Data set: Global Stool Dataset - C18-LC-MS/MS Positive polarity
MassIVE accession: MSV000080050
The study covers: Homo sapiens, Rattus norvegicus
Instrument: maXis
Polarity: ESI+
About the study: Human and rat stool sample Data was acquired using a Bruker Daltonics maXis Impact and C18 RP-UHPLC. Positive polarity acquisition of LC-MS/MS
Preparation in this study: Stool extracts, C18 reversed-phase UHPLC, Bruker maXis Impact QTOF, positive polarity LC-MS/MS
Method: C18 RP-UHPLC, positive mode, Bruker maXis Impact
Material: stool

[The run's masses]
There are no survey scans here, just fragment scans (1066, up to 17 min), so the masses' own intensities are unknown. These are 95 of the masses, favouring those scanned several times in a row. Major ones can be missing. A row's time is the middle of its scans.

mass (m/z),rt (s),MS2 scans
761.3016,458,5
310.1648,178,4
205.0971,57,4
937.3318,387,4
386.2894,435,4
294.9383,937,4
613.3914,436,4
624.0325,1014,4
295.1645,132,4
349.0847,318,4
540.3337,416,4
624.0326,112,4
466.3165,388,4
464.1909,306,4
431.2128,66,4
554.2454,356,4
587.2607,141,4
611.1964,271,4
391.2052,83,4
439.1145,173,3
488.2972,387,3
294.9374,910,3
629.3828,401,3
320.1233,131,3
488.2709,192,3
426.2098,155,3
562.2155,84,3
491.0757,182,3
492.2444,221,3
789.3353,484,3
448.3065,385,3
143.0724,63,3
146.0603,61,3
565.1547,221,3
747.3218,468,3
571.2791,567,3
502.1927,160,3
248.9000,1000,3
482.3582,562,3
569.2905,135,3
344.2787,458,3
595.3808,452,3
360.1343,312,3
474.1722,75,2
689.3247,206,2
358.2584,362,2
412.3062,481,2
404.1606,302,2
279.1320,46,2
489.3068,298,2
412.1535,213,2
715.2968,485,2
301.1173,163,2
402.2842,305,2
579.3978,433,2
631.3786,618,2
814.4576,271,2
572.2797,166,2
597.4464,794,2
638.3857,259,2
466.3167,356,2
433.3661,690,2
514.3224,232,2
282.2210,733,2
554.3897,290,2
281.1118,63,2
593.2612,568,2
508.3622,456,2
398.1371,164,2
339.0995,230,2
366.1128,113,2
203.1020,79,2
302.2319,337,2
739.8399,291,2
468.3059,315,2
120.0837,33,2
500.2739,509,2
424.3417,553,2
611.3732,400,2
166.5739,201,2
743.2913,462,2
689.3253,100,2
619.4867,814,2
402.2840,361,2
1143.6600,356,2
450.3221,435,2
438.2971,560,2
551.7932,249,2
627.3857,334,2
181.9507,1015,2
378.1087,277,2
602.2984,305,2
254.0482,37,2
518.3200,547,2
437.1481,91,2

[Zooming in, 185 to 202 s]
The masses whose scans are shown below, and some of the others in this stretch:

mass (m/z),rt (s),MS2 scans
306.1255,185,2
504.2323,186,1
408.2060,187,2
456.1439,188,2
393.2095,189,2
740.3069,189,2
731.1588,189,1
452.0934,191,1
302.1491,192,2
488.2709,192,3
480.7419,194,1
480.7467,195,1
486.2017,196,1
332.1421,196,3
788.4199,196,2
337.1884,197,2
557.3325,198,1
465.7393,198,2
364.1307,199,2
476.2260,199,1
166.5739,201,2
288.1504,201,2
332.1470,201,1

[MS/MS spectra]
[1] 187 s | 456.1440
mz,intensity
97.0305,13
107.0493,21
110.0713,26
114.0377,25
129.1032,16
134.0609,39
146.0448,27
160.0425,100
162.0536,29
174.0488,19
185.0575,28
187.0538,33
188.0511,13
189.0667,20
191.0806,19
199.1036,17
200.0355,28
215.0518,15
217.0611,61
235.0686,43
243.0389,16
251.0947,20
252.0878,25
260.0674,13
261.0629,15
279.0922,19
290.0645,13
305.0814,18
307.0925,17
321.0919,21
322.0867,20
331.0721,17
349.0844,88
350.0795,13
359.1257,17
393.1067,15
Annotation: Tentative composition C19H26N3O8S+. Confidence 0.65.
Annotated peaks:
107.0493 C7H7O+
110.0713 C5H8N3+
114.0377 C5H8NS+
129.1032 C6H13N2O+
134.0609 C8H8NO+
146.0448 C5H8NO4+
160.0425 C6H10NO2S+
162.0536 C9H8NO2+
191.0806 C10H11N2O2+
243.0389 C12H7N2O4+
251.0947 C10H19O5S+
279.0922 C17H15N2S+
322.0867 C14H16N3O4S+
331.0721 C16H15N2O4S+
349.0844 C16H17N2O5S+
350.0795 C15H16N3O5S+
393.1067 C18H21N2O6S+ (CH5NO2 lost)

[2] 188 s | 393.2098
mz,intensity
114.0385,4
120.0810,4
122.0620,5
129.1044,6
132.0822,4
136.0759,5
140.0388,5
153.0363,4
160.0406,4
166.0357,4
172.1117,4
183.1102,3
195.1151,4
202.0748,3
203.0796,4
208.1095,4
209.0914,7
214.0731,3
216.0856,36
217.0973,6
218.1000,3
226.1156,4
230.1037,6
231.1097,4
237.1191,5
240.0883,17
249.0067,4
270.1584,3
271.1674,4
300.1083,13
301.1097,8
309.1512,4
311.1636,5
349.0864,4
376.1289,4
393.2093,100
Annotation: Likely formula C19H28N4O5 ([M+H]+, ion C19H29N4O5+). A better scan would help confirm this. Confidence 0.78.
Annotated peaks:
120.0810 C8H10N+
136.0759 C8H10NO+
160.0406 C9H6NO2+
172.1117 C12H14N+
183.1102 C4H15N4O4+
195.1151 C15H15+
203.0796 C11H11N2O2+
209.0914 C10H13N2O3+
216.0856 C9H14NO5+
217.0973 C12H13N2O2+
226.1156 C10H16N3O3+
237.1191 C7H17N4O5+
240.0883 C11H14NO5+
270.1584 C16H20N3O+
393.2093 C19H29N4O5+ (precursor)

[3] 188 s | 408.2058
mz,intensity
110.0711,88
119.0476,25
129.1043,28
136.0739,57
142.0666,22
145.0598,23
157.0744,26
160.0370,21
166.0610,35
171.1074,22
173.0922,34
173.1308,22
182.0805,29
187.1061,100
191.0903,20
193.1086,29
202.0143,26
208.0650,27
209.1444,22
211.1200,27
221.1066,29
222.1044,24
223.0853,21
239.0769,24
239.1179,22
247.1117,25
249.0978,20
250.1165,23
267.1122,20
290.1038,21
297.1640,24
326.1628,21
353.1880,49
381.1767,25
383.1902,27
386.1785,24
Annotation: Tentative composition C21H30NO7+. A better scan would help confirm this. Confidence 0.66.
Annotated peaks:
119.0476 C8H7O+
173.1308 C13H17+
182.0805 C9H12NO3+
191.0903 C8H15O5+
247.1117 C18H15O+
249.0978 C10H17O7+
290.1038 C15H16NO5+

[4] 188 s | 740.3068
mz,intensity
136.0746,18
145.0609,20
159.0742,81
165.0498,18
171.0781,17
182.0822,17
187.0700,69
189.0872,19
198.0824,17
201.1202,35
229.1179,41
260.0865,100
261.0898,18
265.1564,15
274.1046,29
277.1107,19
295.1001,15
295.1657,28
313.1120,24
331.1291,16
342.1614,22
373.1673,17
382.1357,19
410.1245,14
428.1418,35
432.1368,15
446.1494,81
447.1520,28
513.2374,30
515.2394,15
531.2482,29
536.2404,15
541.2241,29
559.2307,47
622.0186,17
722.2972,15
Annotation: Mass differences fit H2O to 722.2972.

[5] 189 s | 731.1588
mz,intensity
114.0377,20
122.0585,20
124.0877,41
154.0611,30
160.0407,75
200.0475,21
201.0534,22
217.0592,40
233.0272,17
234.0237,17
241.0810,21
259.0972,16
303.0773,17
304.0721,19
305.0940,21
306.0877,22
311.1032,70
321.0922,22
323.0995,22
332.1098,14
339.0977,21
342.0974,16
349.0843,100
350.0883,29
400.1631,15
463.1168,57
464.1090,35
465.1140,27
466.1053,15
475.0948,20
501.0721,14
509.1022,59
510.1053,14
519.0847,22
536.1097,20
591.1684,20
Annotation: Formula candidates: C29H35N2O18S+ 0.16.

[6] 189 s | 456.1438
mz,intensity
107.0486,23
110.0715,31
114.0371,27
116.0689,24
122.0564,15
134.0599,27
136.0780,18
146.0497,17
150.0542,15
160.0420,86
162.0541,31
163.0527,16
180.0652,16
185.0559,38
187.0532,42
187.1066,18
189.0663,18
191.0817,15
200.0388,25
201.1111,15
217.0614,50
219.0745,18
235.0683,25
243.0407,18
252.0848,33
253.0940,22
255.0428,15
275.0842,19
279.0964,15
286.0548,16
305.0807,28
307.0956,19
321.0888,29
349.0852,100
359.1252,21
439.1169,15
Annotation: Tentative composition C19H26N3O8S+. Confidence 0.65.
Annotated peaks:
107.0486 C7H7O+
110.0715 C5H8N3+
114.0371 C5H8NS+
116.0689 C5H10NO2+
134.0599 C8H8NO+
136.0780 C5H14NOS+
150.0542 C8H8NO2+
160.0420 C6H10NO2S+
162.0541 C9H8NO2+
180.0652 C9H10NO3+
185.0559 C7H9N2O4+
187.1066 C8H15N2O3+
189.0663 C10H9N2O2+
191.0817 C10H11N2O2+
201.1111 C10H17O4+
219.0745 C11H11N2O3+
255.0428 C10H11N2O4S+
286.0548 C11H12NO8+
349.0852 C16H17N2O5S+
439.1169 C19H23N2O8S+ (NH3 lost)

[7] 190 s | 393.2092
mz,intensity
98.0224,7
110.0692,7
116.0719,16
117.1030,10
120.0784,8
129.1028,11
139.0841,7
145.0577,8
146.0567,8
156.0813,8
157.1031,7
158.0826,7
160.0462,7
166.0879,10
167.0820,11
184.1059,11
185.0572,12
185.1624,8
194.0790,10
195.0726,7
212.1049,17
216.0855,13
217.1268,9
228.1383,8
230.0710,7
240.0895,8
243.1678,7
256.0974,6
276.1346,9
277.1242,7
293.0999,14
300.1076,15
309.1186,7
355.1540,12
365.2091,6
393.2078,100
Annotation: Tentative composition C19H29N4O5+. A better scan would help confirm this. Confidence 0.59.
Annotated peaks:
98.0224 C4H4NO2+
116.0719 C5H10NO2+
117.1030 C5H13N2O+
129.1028 C6H13N2O+
146.0567 C4H8N3O3+
156.0813 C11H10N+
167.0820 C8H11N2O2+
184.1059 C8H14N3O2+
185.1624 C10H21N2O+
195.0726 C4H11N4O5+
216.0855 C9H14NO5+
217.1268 C8H17N4O3+
228.1383 C15H18NO+
243.1678 C12H23N2O3+
276.1346 C14H18N3O3+
309.1186 C13H17N4O5+ (C6H12 lost)
393.2078 C19H29N4O5+ (precursor)

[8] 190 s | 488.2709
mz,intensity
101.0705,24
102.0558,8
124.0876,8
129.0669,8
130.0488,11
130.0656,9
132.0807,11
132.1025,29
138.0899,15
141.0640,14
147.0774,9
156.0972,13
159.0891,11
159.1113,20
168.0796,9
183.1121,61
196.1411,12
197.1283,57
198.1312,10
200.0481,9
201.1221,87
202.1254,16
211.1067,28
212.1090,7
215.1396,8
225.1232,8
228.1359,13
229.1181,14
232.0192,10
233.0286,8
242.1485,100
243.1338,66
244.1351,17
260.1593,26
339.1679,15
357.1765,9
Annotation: Likely formula C21H37N5O8 ([M+H]+, ion C21H38N5O8+). Confidence 0.97.
Annotated peaks:
101.0705 C4H9N2O+
102.0558 C4H8NO2+
124.0876 C6H10N3+
129.0669 C5H9N2O2+
130.0488 C5H8NO3+
130.0656 C9H8N+
132.0807 C9H10N+
132.1025 C6H14NO2+
138.0899 C8H12NO+
147.0774 C5H11N2O3+
159.1113 C7H15N2O2+
168.0796 C12H10N+
183.1121 C9H15N2O2+
196.1411 C5H18N5O3+
197.1283 C10H17N2O2+
201.1221 C9H17N2O3+
211.1067 C10H15N2O3+
215.1396 C10H19N2O3+
225.1232 C11H17N2O3+
229.1181 C10H17N2O4+
232.0192 C6H6N3O7+
242.1485 C11H20N3O3+
243.1338 C11H19N2O4+
260.1593 C11H22N3O4+

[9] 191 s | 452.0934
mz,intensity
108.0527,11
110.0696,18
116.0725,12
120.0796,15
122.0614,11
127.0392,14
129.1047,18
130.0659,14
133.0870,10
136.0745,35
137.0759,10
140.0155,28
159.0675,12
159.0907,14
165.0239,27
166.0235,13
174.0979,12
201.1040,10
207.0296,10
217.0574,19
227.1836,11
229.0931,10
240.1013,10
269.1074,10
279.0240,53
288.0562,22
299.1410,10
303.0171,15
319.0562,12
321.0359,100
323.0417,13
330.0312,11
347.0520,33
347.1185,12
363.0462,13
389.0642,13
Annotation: Formula candidates: C19H22N3O6S2+ 0.14.

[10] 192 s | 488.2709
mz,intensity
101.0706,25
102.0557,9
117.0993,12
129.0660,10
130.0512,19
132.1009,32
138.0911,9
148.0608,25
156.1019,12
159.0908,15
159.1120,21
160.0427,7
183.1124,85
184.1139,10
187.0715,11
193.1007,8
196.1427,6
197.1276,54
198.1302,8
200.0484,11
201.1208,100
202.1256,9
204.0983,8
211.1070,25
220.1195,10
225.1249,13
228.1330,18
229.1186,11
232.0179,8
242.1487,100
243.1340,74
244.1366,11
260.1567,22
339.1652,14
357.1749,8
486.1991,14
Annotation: Likely formula C21H37N5O8 ([M+H]+, ion C21H38N5O8+). Confidence 0.97.
Annotated peaks:
101.0706 C4H9N2O+
102.0557 C4H8NO2+
129.0660 C5H9N2O2+
130.0512 C5H8NO3+
132.1009 C6H14NO2+
138.0911 C8H12NO+
156.1019 C8H14NO2+
159.0908 C10H11N2+
159.1120 C7H15N2O2+
183.1124 C9H15N2O2+
187.0715 C7H11N2O4+
193.1007 C15H13+
196.1427 C10H18N3O+
197.1276 C10H17N2O2+
204.0983 C7H14N3O4+
211.1070 C10H15N2O3+
228.1330 C10H18N3O3+
229.1186 C10H17N2O4+
232.0179 C6H6N3O7+
242.1487 C11H20N3O3+
243.1340 C11H19N2O4+
339.1652 C15H23N4O5+
357.1749 C15H25N4O6+

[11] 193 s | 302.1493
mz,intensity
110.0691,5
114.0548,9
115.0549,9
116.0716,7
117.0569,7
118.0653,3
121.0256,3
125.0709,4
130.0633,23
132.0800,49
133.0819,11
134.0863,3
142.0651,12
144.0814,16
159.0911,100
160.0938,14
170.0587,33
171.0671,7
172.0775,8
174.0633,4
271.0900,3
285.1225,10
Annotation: Composition C16H20N3O3+; not identified further. Confidence 1.00. Class: Carboxylic acids and derivatives.
Annotated peaks:
114.0548 C5H8NO2+
115.0549 C9H7+
116.0716 C5H10NO2+
130.0633 C9H8N+
132.0800 C9H10N+
142.0651 C10H8N+
144.0814 C10H10N+
159.0911 C10H11N2+
170.0587 C11H8NO+
285.1225 C16H17N2O3+ (NH3 lost)

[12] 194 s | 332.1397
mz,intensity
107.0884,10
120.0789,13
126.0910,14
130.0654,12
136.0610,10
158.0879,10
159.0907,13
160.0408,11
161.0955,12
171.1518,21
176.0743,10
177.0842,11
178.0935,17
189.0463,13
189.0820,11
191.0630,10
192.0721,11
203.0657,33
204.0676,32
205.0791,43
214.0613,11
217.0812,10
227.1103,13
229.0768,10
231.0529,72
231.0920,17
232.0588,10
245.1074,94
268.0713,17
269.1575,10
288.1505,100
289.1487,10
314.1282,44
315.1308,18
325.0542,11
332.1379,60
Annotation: Likely formula C17H18FN3O3 ([M+H]+, ion C17H19FN3O3+). Confidence 0.94.
Annotated peaks:
120.0789 C8H10N+
126.0910 C7H12NO+
160.0408 C6H7FNO3+
189.0463 C10H6FN2O+
189.0820 C11H10FN2+
191.0630 C10H8FN2O+
288.1505 C16H19FN3O+ (CO2 lost)
314.1282 C17H17FN3O2+ (H2O lost)
332.1379 C17H19FN3O3+ (precursor)

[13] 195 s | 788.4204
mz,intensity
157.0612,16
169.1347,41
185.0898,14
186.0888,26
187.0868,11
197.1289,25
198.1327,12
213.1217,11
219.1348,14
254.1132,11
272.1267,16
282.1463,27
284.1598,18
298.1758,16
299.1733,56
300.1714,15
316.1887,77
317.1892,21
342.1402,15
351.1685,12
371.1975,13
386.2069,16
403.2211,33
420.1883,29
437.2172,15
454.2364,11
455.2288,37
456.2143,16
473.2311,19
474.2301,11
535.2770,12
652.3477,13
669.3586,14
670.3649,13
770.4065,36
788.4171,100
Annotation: Tentative composition C33H58N9O13+. Confidence 0.68.
Annotated peaks:
157.0612 C6H9N2O3+
169.1347 C9H17N2O+
187.0868 C11H11N2O+
197.1289 C10H17N2O2+
770.4065 C33H56N9O12+ (H2O lost)
788.4171 C33H58N9O13+ (precursor)

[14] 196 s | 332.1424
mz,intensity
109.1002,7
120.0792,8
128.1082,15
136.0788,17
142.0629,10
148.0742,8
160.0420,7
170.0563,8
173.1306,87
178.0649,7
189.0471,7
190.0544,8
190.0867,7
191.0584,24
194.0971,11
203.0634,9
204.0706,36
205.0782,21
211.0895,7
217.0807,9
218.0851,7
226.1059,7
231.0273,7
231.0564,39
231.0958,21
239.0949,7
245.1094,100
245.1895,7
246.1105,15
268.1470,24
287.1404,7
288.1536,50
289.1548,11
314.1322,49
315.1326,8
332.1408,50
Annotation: Likely formula C17H18FN3O3 ([M+H]+, ion C17H19FN3O3+). Confidence 0.93. Class: Quinolines and derivatives.
Annotated peaks:
109.1002 C8H13+
120.0792 C8H10N+
128.1082 C7H14NO+
148.0742 C9H10NO+
170.0563 C6H8N3O3+
173.1306 C13H17+
189.0471 C10H6FN2O+
205.0782 C11H10FN2O+
211.0895 C15H12F+
231.0564 C12H8FN2O2+
245.1094 C14H14FN2O+ (C3H5NO2 lost)
287.1404 C16H19N2O3+ (CFN lost)
314.1322 C17H17FN3O2+ (H2O lost)
332.1408 C17H19FN3O3+ (precursor)

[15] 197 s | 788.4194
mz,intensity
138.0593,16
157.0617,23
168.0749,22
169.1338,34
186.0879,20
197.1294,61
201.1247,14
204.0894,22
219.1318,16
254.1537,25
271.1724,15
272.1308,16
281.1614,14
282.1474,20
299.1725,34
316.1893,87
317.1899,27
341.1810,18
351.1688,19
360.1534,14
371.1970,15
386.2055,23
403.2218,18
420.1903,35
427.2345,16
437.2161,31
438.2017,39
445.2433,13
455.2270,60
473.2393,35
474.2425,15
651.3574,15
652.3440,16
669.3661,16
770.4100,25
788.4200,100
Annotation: Tentative composition C33H58N9O13+. Confidence 0.68.
Annotated peaks:
157.0617 C6H9N2O3+
169.1338 C9H17N2O+
186.0879 C7H12N3O3+
197.1294 C10H17N2O2+
271.1724 C7H23N6O5+
770.4100 C33H56N9O12+ (H2O lost)
788.4200 C33H58N9O13+ (precursor)

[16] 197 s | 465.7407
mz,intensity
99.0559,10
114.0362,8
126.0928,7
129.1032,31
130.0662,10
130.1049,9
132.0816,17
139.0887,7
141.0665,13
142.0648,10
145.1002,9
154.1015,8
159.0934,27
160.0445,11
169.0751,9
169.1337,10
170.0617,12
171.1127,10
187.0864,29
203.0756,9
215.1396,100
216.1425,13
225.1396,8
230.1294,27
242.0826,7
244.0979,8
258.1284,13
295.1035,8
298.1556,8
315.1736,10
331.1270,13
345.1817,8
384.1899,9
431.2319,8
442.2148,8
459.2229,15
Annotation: By mass alone: 129.1032 C6H13N2O+, 99.0559 C4H7N2O+.

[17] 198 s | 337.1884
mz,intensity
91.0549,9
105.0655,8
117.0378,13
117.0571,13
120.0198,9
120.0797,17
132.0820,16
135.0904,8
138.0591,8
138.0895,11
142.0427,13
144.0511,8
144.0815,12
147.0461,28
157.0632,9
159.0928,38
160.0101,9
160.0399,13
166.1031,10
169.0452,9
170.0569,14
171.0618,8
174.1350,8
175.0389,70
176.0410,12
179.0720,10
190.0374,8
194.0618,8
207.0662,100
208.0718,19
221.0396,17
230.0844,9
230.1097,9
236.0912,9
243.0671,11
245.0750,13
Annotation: Tentative composition C16H25N4O4+. A better scan would help confirm this. Confidence 0.73.
Annotated peaks:
91.0549 C7H7+
105.0655 C3H9N2O2+
120.0797 C8H10N+
132.0820 C9H10N+
135.0904 C8H11N2+
144.0815 C10H10N+
159.0928 C10H11N2+
160.0399 C9H6NO2+
175.0389 C10H7O3+
207.0662 C11H11O4+
236.0912 C12H14NO4+

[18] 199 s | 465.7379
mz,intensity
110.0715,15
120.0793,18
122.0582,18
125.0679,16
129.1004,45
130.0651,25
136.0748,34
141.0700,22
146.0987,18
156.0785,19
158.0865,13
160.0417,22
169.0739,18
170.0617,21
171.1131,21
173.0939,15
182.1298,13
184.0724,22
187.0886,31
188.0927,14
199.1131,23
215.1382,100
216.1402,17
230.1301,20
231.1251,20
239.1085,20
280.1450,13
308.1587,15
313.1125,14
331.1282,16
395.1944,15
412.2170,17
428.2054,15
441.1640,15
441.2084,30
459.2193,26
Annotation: By mass alone: 141.0700 C11H9+, 130.0651 C9H8N+. Possible markers: 130.0651 (indole methylene).

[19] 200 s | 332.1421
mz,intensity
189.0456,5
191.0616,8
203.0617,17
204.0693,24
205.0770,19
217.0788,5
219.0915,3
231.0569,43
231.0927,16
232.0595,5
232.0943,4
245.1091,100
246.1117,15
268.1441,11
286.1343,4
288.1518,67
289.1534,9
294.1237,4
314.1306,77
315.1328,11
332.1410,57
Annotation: Tentative composition C17H19FN3O3+. Confidence 0.80.
Annotated peaks:
189.0456 C10H6FN2O+
191.0616 C10H8FN2O+
217.0788 C12H10FN2O+
231.0569 C12H8FN2O2+
288.1518 C16H19FN3O+ (CO2 lost)
314.1306 C17H17FN3O2+ (H2O lost)
332.1410 C17H19FN3O3+ (precursor)

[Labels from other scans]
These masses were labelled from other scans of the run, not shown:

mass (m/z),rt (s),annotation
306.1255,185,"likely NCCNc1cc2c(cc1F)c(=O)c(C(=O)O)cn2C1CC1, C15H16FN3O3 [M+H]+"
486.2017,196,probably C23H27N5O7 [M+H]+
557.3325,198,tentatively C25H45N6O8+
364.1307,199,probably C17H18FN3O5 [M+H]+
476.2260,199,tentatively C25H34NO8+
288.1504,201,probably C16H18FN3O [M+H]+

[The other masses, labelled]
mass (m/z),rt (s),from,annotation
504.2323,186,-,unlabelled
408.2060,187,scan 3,tentatively C21H30NO7+
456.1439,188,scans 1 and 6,tentatively C19H26N3O8S+
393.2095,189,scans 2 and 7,probably C19H28N4O5 [M+H]+
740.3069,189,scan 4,unlabelled
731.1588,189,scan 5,unlabelled
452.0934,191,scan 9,unlabelled
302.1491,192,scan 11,C16H20N3O3+
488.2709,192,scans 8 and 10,probably C21H37N5O8 [M+H]+
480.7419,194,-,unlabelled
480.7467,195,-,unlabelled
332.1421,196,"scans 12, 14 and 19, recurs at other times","probably C17H18FN3O3 [M+H]+ (perhaps background, or a peak's tail)"
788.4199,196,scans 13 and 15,tentatively C33H58N9O13+
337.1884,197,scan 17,tentatively C16H25N4O4+
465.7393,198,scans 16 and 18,unlabelled
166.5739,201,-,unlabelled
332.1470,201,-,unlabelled